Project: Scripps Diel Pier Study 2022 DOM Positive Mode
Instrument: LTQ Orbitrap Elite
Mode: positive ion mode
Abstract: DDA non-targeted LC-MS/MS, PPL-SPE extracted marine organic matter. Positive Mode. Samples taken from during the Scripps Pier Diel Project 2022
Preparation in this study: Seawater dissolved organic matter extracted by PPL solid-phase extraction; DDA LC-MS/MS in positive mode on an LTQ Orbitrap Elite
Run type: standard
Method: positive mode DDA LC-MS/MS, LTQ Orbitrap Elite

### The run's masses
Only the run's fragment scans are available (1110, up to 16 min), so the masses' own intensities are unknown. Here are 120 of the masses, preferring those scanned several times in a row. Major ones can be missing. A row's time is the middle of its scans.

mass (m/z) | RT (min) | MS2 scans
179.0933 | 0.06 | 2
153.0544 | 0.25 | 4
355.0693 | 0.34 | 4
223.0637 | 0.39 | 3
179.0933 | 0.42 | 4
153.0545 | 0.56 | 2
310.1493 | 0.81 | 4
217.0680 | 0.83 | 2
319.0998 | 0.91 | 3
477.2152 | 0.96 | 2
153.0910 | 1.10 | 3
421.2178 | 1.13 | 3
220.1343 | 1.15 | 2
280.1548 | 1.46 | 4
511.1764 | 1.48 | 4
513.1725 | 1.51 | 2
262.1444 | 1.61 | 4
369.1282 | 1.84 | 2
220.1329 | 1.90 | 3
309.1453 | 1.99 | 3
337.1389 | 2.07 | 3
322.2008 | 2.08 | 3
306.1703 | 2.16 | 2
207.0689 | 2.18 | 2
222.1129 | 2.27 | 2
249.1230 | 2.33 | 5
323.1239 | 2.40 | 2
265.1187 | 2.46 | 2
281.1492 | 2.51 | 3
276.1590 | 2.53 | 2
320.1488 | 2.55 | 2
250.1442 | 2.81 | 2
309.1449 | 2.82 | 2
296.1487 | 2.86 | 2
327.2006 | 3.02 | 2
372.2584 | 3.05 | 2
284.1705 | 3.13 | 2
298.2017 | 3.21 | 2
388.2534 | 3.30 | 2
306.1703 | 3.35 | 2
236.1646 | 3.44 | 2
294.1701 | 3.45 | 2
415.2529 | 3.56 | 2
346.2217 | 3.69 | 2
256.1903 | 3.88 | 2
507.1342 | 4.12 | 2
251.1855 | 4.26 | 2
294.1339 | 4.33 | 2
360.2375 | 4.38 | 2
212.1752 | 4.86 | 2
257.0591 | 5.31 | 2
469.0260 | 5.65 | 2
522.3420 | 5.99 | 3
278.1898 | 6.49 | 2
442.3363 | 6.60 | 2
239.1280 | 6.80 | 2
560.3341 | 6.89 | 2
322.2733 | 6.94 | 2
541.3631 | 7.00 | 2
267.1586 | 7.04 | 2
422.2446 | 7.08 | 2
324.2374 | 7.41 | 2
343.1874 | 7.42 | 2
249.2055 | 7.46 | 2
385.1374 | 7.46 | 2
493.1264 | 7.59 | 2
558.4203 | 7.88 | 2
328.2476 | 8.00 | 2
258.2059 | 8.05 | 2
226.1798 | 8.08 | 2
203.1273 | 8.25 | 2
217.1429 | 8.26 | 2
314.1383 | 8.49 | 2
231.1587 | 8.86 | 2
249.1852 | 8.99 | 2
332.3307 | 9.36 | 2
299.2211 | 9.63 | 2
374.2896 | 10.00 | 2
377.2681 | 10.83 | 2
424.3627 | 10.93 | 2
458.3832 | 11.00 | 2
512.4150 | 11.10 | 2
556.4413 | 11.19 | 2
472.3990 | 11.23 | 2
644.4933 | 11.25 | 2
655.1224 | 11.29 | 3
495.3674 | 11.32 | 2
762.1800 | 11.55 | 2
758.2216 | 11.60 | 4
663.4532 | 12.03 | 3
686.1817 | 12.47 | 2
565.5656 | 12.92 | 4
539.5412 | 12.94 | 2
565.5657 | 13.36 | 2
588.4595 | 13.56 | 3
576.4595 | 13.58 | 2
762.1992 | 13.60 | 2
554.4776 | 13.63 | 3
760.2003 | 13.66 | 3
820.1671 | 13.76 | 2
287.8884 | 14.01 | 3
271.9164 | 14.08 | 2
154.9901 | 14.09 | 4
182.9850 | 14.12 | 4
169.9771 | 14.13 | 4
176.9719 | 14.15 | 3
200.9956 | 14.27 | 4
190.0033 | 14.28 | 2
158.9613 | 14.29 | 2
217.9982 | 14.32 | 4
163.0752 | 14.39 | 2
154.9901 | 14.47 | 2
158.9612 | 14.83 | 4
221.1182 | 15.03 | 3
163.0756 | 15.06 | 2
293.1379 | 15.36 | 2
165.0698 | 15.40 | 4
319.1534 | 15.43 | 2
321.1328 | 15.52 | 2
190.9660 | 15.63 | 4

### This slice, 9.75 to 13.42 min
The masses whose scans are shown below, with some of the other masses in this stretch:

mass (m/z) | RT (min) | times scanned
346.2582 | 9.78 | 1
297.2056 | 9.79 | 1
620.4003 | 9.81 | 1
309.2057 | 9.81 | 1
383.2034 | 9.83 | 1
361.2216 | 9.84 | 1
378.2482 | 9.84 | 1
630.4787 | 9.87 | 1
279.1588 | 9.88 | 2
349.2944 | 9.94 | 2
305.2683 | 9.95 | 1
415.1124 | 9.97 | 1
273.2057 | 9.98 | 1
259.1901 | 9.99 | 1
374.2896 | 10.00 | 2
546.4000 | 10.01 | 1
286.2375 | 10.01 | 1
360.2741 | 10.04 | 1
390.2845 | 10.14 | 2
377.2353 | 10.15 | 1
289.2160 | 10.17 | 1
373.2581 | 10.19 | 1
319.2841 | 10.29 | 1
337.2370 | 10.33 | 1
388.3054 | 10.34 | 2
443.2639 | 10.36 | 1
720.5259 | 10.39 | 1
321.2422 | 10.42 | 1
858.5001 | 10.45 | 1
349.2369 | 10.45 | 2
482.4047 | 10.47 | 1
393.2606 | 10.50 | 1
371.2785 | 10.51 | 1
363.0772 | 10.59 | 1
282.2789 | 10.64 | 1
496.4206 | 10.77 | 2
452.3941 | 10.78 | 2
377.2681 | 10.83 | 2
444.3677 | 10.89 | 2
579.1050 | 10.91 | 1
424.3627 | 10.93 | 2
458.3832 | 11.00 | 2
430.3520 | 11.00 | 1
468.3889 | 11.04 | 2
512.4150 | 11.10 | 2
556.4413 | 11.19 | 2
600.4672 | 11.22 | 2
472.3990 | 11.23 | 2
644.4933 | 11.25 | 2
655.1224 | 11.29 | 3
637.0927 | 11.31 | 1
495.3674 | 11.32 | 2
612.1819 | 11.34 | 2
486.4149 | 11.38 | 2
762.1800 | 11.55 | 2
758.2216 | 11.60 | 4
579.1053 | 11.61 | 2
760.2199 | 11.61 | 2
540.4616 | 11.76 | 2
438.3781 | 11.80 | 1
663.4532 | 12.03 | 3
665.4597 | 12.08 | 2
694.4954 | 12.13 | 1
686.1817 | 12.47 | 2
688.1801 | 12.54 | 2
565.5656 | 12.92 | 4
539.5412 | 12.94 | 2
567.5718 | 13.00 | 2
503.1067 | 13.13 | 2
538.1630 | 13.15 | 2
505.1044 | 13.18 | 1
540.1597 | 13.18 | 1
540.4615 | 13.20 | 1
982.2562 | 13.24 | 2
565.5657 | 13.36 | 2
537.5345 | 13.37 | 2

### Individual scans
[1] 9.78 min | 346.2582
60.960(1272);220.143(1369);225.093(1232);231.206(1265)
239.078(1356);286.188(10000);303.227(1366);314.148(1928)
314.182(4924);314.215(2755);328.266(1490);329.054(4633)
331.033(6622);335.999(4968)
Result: Tentative composition C18H36NO5+. This ion alone may not settle the call.

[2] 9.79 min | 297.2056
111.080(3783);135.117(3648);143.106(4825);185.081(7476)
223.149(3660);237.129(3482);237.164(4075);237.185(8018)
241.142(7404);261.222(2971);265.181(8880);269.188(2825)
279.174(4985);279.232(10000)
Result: Tentative composition C17H29O4+. The call may need more than this one scan.

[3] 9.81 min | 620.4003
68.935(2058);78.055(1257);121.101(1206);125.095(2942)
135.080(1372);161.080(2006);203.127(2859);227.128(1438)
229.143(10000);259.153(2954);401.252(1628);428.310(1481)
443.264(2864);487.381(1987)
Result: Small ions: 135.080 C9H11O+, 121.101 C9H13+.

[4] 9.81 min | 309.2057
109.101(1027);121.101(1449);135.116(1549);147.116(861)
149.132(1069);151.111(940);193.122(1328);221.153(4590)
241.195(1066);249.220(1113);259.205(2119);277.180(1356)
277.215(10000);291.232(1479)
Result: Composition C18H29O4+; not identified further.

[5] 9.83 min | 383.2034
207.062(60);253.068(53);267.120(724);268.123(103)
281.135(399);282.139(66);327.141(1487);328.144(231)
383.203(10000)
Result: [M+Na]+ of C18H32O7, probably Tributyl citrate, CCCCOC(=O)CC(O)(CC(=O)OCCCC)C(=O)OCCCC. Likely class: Carboxylic acids and derivatives.
Chance of each structure for C18H32O7 [M+Na]+:
  0.86 Tributyl citrate, CCCCOC(=O)CC(O)(CC(=O)OCCCC)C(=O)OCCCC
  0.06 tris(2-methylpropyl) 2-hydroxypropane-1,2,3-tricarboxylate, CC(C)COC(=O)CC(O)(CC(=O)OCC(C)C)C(=O)OCC(C)C
  0.08 other
Peak formulas, by exact mass:
  207.062 = C9H12NaO4+
  267.120 = C12H20NaO5+
  281.135 = C13H22NaO5+
  327.141 = C14H24NaO7+
  383.203 = C18H32NaO7+ precursor

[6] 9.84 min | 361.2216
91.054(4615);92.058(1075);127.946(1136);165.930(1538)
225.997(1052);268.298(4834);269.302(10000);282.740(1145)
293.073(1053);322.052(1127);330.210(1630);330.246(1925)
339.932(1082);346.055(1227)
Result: Elutes with scan 5, and the two masses fit one molecule, C18H32O7, as [M+Na]+ there and [M+H]+ here. The ion is then C18H33O7+.

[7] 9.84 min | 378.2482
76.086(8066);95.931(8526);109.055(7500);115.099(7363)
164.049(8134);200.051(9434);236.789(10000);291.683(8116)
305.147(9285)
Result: Elutes with scan 5, and together they fit one molecule, C18H32O7, as [M+Na]+ there and [M+NH4]+ here. So this ion is probably C18H36NO7+.

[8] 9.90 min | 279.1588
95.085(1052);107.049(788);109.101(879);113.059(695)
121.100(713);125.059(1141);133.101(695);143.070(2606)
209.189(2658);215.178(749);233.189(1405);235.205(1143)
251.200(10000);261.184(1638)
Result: C16H23O4+; most likely C16H22O4 as [M+H]+. No structure assigned.

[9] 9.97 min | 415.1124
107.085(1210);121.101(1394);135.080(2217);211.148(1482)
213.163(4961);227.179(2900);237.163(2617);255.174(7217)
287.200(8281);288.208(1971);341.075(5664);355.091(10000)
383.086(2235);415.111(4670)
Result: Neutral losses: CH4O to 383.086, C2H4O2 to 355.091. Small ions: 135.080 C9H11O+, 121.101 C9H13+, 107.085 C8H11+.

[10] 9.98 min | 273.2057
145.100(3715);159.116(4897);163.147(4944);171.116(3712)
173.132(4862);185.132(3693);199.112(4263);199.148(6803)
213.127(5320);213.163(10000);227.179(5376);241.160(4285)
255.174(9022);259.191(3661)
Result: Tentative composition C15H29O4+. The call may need more than this one scan.

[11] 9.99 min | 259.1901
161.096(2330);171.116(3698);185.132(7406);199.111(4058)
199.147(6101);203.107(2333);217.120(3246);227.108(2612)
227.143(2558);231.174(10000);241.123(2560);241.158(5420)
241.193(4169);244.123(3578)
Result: Tentative composition C14H27O4+. The call may need more than this one scan.

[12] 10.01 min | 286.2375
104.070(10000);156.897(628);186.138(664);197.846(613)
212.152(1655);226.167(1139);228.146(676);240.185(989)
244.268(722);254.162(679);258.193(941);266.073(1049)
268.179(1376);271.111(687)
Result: C16H32NO3+; most likely C16H31NO3 as [M+H]+. No structure assigned.
Peak formulas, by exact mass:
  104.070 = C4H10NO2+

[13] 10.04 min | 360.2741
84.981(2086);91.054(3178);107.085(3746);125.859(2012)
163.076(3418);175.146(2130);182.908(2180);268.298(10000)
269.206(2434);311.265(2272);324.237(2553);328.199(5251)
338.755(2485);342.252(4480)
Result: Small ions: 107.085 C8H11+, 91.054 C7H7+.

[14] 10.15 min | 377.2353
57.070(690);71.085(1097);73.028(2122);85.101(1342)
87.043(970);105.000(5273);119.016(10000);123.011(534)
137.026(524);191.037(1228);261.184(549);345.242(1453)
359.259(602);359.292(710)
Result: C19H37O5S+; most likely C19H36O5S as [M+H]+. No structure assigned. Likely class: Carboxylic acids and derivatives.
Peak formulas, by exact mass:
  57.070 = C4H9+
  71.085 = C5H11+
  73.028 = C3H5O2+
  85.101 = C6H13+
  87.043 = C4H7O2+
  105.000 = C3H5O2S+
  119.016 = C4H7O2S+
  123.011 = C3H7O3S+
  137.026 = C4H9O3S+
  191.037 = C7H11O4S+
  261.184 = C17H25O2+

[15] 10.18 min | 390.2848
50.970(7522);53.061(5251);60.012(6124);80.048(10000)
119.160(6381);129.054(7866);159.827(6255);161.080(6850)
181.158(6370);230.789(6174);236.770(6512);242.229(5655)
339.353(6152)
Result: Composition C20H40NO6+; not identified further. This scan alone may not settle the call.

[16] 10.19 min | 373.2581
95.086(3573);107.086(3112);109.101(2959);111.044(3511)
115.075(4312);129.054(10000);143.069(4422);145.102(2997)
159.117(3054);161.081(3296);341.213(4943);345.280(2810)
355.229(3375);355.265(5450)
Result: Tentative composition C20H37O6+.
Chance of each structure for C20H36O6 [M+H]+:
  0.15 Sterebin Q3, CC(O)(C=CC1C(C)(O)C(O)C(O)C2C(C)(C)CCCC21C)C(O)CO
  0.85 other
Peak formulas, by exact mass:
  95.086 = C7H11+
  107.086 = C8H11+
  109.101 = C8H13+
  111.044 = C6H7O2+
  115.075 = C6H11O2+
  129.054 = C6H9O3+
  143.069 = C7H11O3+
  159.117 = C12H15+

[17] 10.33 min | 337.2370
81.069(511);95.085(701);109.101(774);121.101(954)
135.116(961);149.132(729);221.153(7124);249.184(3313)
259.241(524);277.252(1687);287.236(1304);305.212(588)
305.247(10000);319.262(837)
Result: Composition C20H33O4+; not identified further.
Peak formulas, by exact mass:
  81.069 = C6H9+
  95.085 = C7H11+
  109.101 = C8H13+
  121.101 = C9H13+
  135.116 = C10H15+
  149.132 = C11H17+
  221.153 = C14H21O2+
  249.184 = C16H25O2+
  259.241 = C19H31+

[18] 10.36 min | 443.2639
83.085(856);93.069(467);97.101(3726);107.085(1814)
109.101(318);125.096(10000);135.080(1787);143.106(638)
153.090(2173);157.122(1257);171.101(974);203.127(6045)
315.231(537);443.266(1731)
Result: C23H39O8+; most likely C23H38O8 as [M+H]+. No structure assigned.
Peak formulas, by exact mass:
  83.085 = C6H11+
  93.069 = C7H9+
  97.101 = C7H13+
  107.085 = C8H11+
  125.096 = C8H13O+
  135.080 = C9H11O+
  143.106 = C8H15O2+
  153.090 = C9H13O2+
  157.122 = C9H17O2+
  171.101 = C9H15O3+
  203.127 = C10H19O4+
  315.231 = C21H31O2+
  443.266 = C23H39O8+ precursor

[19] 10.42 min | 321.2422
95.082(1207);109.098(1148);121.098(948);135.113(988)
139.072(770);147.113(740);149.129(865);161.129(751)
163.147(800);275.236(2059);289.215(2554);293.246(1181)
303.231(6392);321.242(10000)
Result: Tentative composition C20H33O3+. This scan alone may not settle the call.
Peak formulas, by exact mass:
  163.147 = C12H19+
  275.236 = C19H31O+
  289.215 = C19H29O2+
  293.246 = C19H33O2+
  303.231 = C20H31O2+
  321.242 = C20H33O3+ precursor

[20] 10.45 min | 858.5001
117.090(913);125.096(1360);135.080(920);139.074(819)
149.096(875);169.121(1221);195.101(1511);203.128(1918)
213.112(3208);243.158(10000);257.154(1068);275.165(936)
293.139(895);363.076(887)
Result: C47H72NO13+; most likely C47H68O13 as [M+NH4]+. No structure assigned. This scan alone may not settle the call.
Peak formulas, by exact mass:
  117.090 = C6H13O2+
  125.096 = C8H13O+
  135.080 = C9H11O+
  139.074 = C8H11O2+
  149.096 = C10H13O+
  169.121 = C10H17O2+
  195.101 = C11H15O3+
  213.112 = C11H17O4+
  243.158 = C13H23O4+

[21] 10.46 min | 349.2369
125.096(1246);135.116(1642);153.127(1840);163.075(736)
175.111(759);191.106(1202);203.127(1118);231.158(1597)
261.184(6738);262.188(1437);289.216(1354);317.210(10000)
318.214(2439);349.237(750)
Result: C21H33O4+; most likely C21H32O4 as [M+H]+. No structure assigned.
Peak formulas, by exact mass:
  125.096 = C8H13O+
  135.116 = C10H15+
  153.127 = C10H17O+
  163.075 = C10H11O2+
  175.111 = C12H15O+
  191.106 = C12H15O2+
  203.127 = C10H19O4+
  231.158 = C12H23O4+
  261.184 = C17H25O2+
  289.216 = C19H29O2+
  317.210 = C20H29O3+
  349.237 = C21H33O4+ precursor

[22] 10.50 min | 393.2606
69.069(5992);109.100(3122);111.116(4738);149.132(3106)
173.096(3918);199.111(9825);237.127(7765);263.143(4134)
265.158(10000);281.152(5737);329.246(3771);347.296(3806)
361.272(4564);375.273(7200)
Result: Small ions: 149.132 C11H17+, 111.116 C8H15+, 109.100 C8H13+, 69.069 C5H9+.

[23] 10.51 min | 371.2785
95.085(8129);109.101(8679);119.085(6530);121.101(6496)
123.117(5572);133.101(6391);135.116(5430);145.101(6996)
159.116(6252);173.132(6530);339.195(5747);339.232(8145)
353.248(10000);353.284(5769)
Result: Tentative composition C21H39O5+. This scan alone may not settle the call.
Peak formulas, by exact mass:
  95.085 = C7H11+
  109.101 = C8H13+
  119.085 = C9H11+
  121.101 = C9H13+
  123.117 = C9H15+
  133.101 = C10H13+
  135.116 = C10H15+
  145.101 = C11H13+
  159.116 = C12H15+
  173.132 = C13H17+

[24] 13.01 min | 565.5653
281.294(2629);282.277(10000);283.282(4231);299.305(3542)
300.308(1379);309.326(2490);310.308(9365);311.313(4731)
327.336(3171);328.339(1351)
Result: [M+H]+ of C36H72N2O2; probably N-[2-(hexadecanoylamino)ethyl]octadecanamide, CCCCCCCCCCCCCCCCCC(=O)NCCNC(=O)CCCCCCCCCCCCCCC or a near isomer. Likely class: Fatty Acyls.
Peak formulas, by exact mass:
  281.294 = C18H37N2+
  282.277 = C18H36NO+
  299.305 = C18H39N2O+
  309.326 = C20H41N2+
  310.308 = C20H40NO+
  327.336 = C20H43N2O+

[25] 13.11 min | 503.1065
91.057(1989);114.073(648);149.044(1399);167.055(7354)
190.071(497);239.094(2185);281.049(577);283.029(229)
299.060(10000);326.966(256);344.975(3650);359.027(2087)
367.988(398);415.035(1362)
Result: Likely siloxane background ion.

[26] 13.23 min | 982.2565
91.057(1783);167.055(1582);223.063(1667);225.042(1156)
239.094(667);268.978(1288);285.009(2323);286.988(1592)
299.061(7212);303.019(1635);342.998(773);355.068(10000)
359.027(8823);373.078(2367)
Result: Likely siloxane background ion.

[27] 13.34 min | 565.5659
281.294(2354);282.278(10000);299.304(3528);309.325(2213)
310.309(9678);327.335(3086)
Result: [M+H]+ of C36H72N2O2; probably N-[2-(hexadecanoylamino)ethyl]octadecanamide, CCCCCCCCCCCCCCCCCC(=O)NCCNC(=O)CCCCCCCCCCCCCCC or a near isomer. Likely class: Fatty Acyls.
Peak formulas, by exact mass:
  281.294 = C18H37N2+
  282.278 = C18H36NO+
  299.304 = C18H39N2O+
  309.325 = C20H41N2+
  310.309 = C20H40NO+
  327.335 = C20H43N2O+

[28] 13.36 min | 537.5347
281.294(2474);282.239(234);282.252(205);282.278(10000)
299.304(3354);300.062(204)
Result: [M+H]+ of C34H68N2O2; probably N-[2-(hexadecanoylamino)ethyl]hexadecanamide, CCCCCCCCCCCCCCCC(=O)NCCNC(=O)CCCCCCCCCCCCCCC or a near isomer.
Peak formulas, by exact mass:
  281.294 = C18H37N2+
  282.278 = C18H36NO+
  299.304 = C18H39N2O+

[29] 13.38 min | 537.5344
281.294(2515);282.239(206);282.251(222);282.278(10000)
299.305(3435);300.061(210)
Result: [M+H]+ of C34H68N2O2; probably N-[2-(hexadecanoylamino)ethyl]hexadecanamide, CCCCCCCCCCCCCCCC(=O)NCCNC(=O)CCCCCCCCCCCCCCC or a near isomer. Likely class: Fatty Acyls.
Peak formulas, by exact mass:
  281.294 = C18H37N2+
  282.278 = C18H36NO+
  299.305 = C18H39N2O+

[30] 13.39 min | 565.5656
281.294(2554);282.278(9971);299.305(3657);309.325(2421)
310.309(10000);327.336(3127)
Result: [M+H]+ of C36H72N2O2; probably N-[2-(hexadecanoylamino)ethyl]octadecanamide, CCCCCCCCCCCCCCCCCC(=O)NCCNC(=O)CCCCCCCCCCCCCCC or a near isomer. Likely class: Fatty Acyls.
Peak formulas, by exact mass:
  281.294 = C18H37N2+
  282.278 = C18H36NO+
  299.305 = C18H39N2O+
  309.325 = C20H41N2+
  310.309 = C20H40NO+
  327.336 = C20H43N2O+

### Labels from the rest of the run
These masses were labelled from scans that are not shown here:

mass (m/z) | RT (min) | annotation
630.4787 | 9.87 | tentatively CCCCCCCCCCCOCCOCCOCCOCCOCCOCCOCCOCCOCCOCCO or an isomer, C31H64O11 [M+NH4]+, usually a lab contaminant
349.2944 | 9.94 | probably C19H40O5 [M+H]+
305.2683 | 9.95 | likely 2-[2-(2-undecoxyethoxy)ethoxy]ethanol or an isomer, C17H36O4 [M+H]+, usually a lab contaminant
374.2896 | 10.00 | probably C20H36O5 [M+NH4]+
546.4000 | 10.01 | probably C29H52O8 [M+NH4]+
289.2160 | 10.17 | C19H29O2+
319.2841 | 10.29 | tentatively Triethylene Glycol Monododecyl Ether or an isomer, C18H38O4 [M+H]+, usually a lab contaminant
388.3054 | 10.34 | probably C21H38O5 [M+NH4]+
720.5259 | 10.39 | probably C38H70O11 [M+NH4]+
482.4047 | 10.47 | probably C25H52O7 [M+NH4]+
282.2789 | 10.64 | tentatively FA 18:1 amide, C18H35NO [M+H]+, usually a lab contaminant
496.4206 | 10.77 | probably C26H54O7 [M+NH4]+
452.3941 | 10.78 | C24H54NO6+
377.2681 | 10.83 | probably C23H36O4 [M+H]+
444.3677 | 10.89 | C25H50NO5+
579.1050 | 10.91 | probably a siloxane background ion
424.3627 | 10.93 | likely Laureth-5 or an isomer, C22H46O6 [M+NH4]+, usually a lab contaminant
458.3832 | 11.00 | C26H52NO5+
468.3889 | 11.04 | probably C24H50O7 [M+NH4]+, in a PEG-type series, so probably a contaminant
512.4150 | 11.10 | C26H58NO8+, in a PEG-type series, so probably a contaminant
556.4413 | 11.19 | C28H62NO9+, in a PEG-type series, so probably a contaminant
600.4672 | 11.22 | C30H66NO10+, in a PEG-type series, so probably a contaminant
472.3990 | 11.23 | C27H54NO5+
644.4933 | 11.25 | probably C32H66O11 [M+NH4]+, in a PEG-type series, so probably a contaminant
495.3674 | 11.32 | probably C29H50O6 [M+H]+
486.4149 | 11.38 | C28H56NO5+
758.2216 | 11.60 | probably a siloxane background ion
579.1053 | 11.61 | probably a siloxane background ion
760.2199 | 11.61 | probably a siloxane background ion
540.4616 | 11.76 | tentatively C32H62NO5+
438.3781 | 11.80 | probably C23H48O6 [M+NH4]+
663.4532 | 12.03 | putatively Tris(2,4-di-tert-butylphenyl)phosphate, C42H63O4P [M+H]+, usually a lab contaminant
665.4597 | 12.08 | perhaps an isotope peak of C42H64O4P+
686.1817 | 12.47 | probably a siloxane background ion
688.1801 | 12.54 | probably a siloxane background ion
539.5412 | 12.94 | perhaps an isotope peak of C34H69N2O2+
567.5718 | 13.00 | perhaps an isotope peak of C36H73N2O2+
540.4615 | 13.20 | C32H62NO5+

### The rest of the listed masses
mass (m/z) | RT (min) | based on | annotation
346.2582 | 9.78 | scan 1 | tentatively C18H36NO5+
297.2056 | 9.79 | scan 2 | tentatively C17H29O4+
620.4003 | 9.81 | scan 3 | unlabelled
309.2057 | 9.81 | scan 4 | probably C18H29O4+
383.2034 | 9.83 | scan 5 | likely Tributyl citrate, C18H32O7 [M+Na]+, usually a lab contaminant
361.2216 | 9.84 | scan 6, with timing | probably [M+H]+ of the molecule that gives 383.2034 (likely Tributyl citrate), usually a lab contaminant
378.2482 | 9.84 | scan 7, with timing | probably [M+NH4]+ of the molecule that gives 383.2034 (likely Tributyl citrate), usually a lab contaminant
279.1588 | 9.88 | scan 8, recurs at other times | probably C16H22O4 [M+H]+ (perhaps background, or a peak's tail)
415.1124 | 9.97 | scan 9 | unlabelled
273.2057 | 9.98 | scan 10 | tentatively C15H29O4+
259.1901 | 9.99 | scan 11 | tentatively C14H27O4+
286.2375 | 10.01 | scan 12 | probably C16H31NO3 [M+H]+
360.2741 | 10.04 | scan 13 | unlabelled
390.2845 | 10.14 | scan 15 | probably C20H40NO6+
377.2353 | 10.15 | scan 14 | probably C19H36O5S [M+H]+
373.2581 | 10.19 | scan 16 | tentatively C20H37O6+
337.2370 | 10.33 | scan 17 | C20H33O4+
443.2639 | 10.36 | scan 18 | probably C23H38O8 [M+H]+
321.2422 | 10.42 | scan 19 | tentatively C20H33O3+
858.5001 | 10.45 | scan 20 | probably C47H68O13 [M+NH4]+
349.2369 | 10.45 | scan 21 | probably C21H32O4 [M+H]+
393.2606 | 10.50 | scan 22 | unlabelled
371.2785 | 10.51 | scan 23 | tentatively C21H39O5+
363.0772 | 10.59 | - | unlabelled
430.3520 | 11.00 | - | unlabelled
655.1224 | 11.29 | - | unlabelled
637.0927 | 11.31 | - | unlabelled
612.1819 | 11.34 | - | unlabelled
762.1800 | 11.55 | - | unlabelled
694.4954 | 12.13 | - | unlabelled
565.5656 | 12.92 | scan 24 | likely N-[2-(hexadecanoylamino)ethyl]octadecanamide or an isomer, C36H72N2O2 [M+H]+, usually a lab contaminant
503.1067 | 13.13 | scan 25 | probably a siloxane background ion
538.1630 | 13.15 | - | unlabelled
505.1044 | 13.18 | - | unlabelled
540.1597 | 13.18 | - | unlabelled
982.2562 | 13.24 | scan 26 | probably a siloxane background ion
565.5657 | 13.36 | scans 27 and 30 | likely N-[2-(hexadecanoylamino)ethyl]octadecanamide or an isomer, C36H72N2O2 [M+H]+, usually a lab contaminant
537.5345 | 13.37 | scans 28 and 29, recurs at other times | likely N-[2-(hexadecanoylamino)ethyl]hexadecanamide or an isomer, C34H68N2O2 [M+H]+, usually a lab contaminant (perhaps background, or a peak's tail)

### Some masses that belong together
- At 9.83 min, 3 masses probably come from one molecule, likely Tributyl citrate (C18H32O7), usually a lab contaminant: 383.2034 [M+Na]+, 361.2216 [M+H]+ and 378.2482 [M+NH4]+.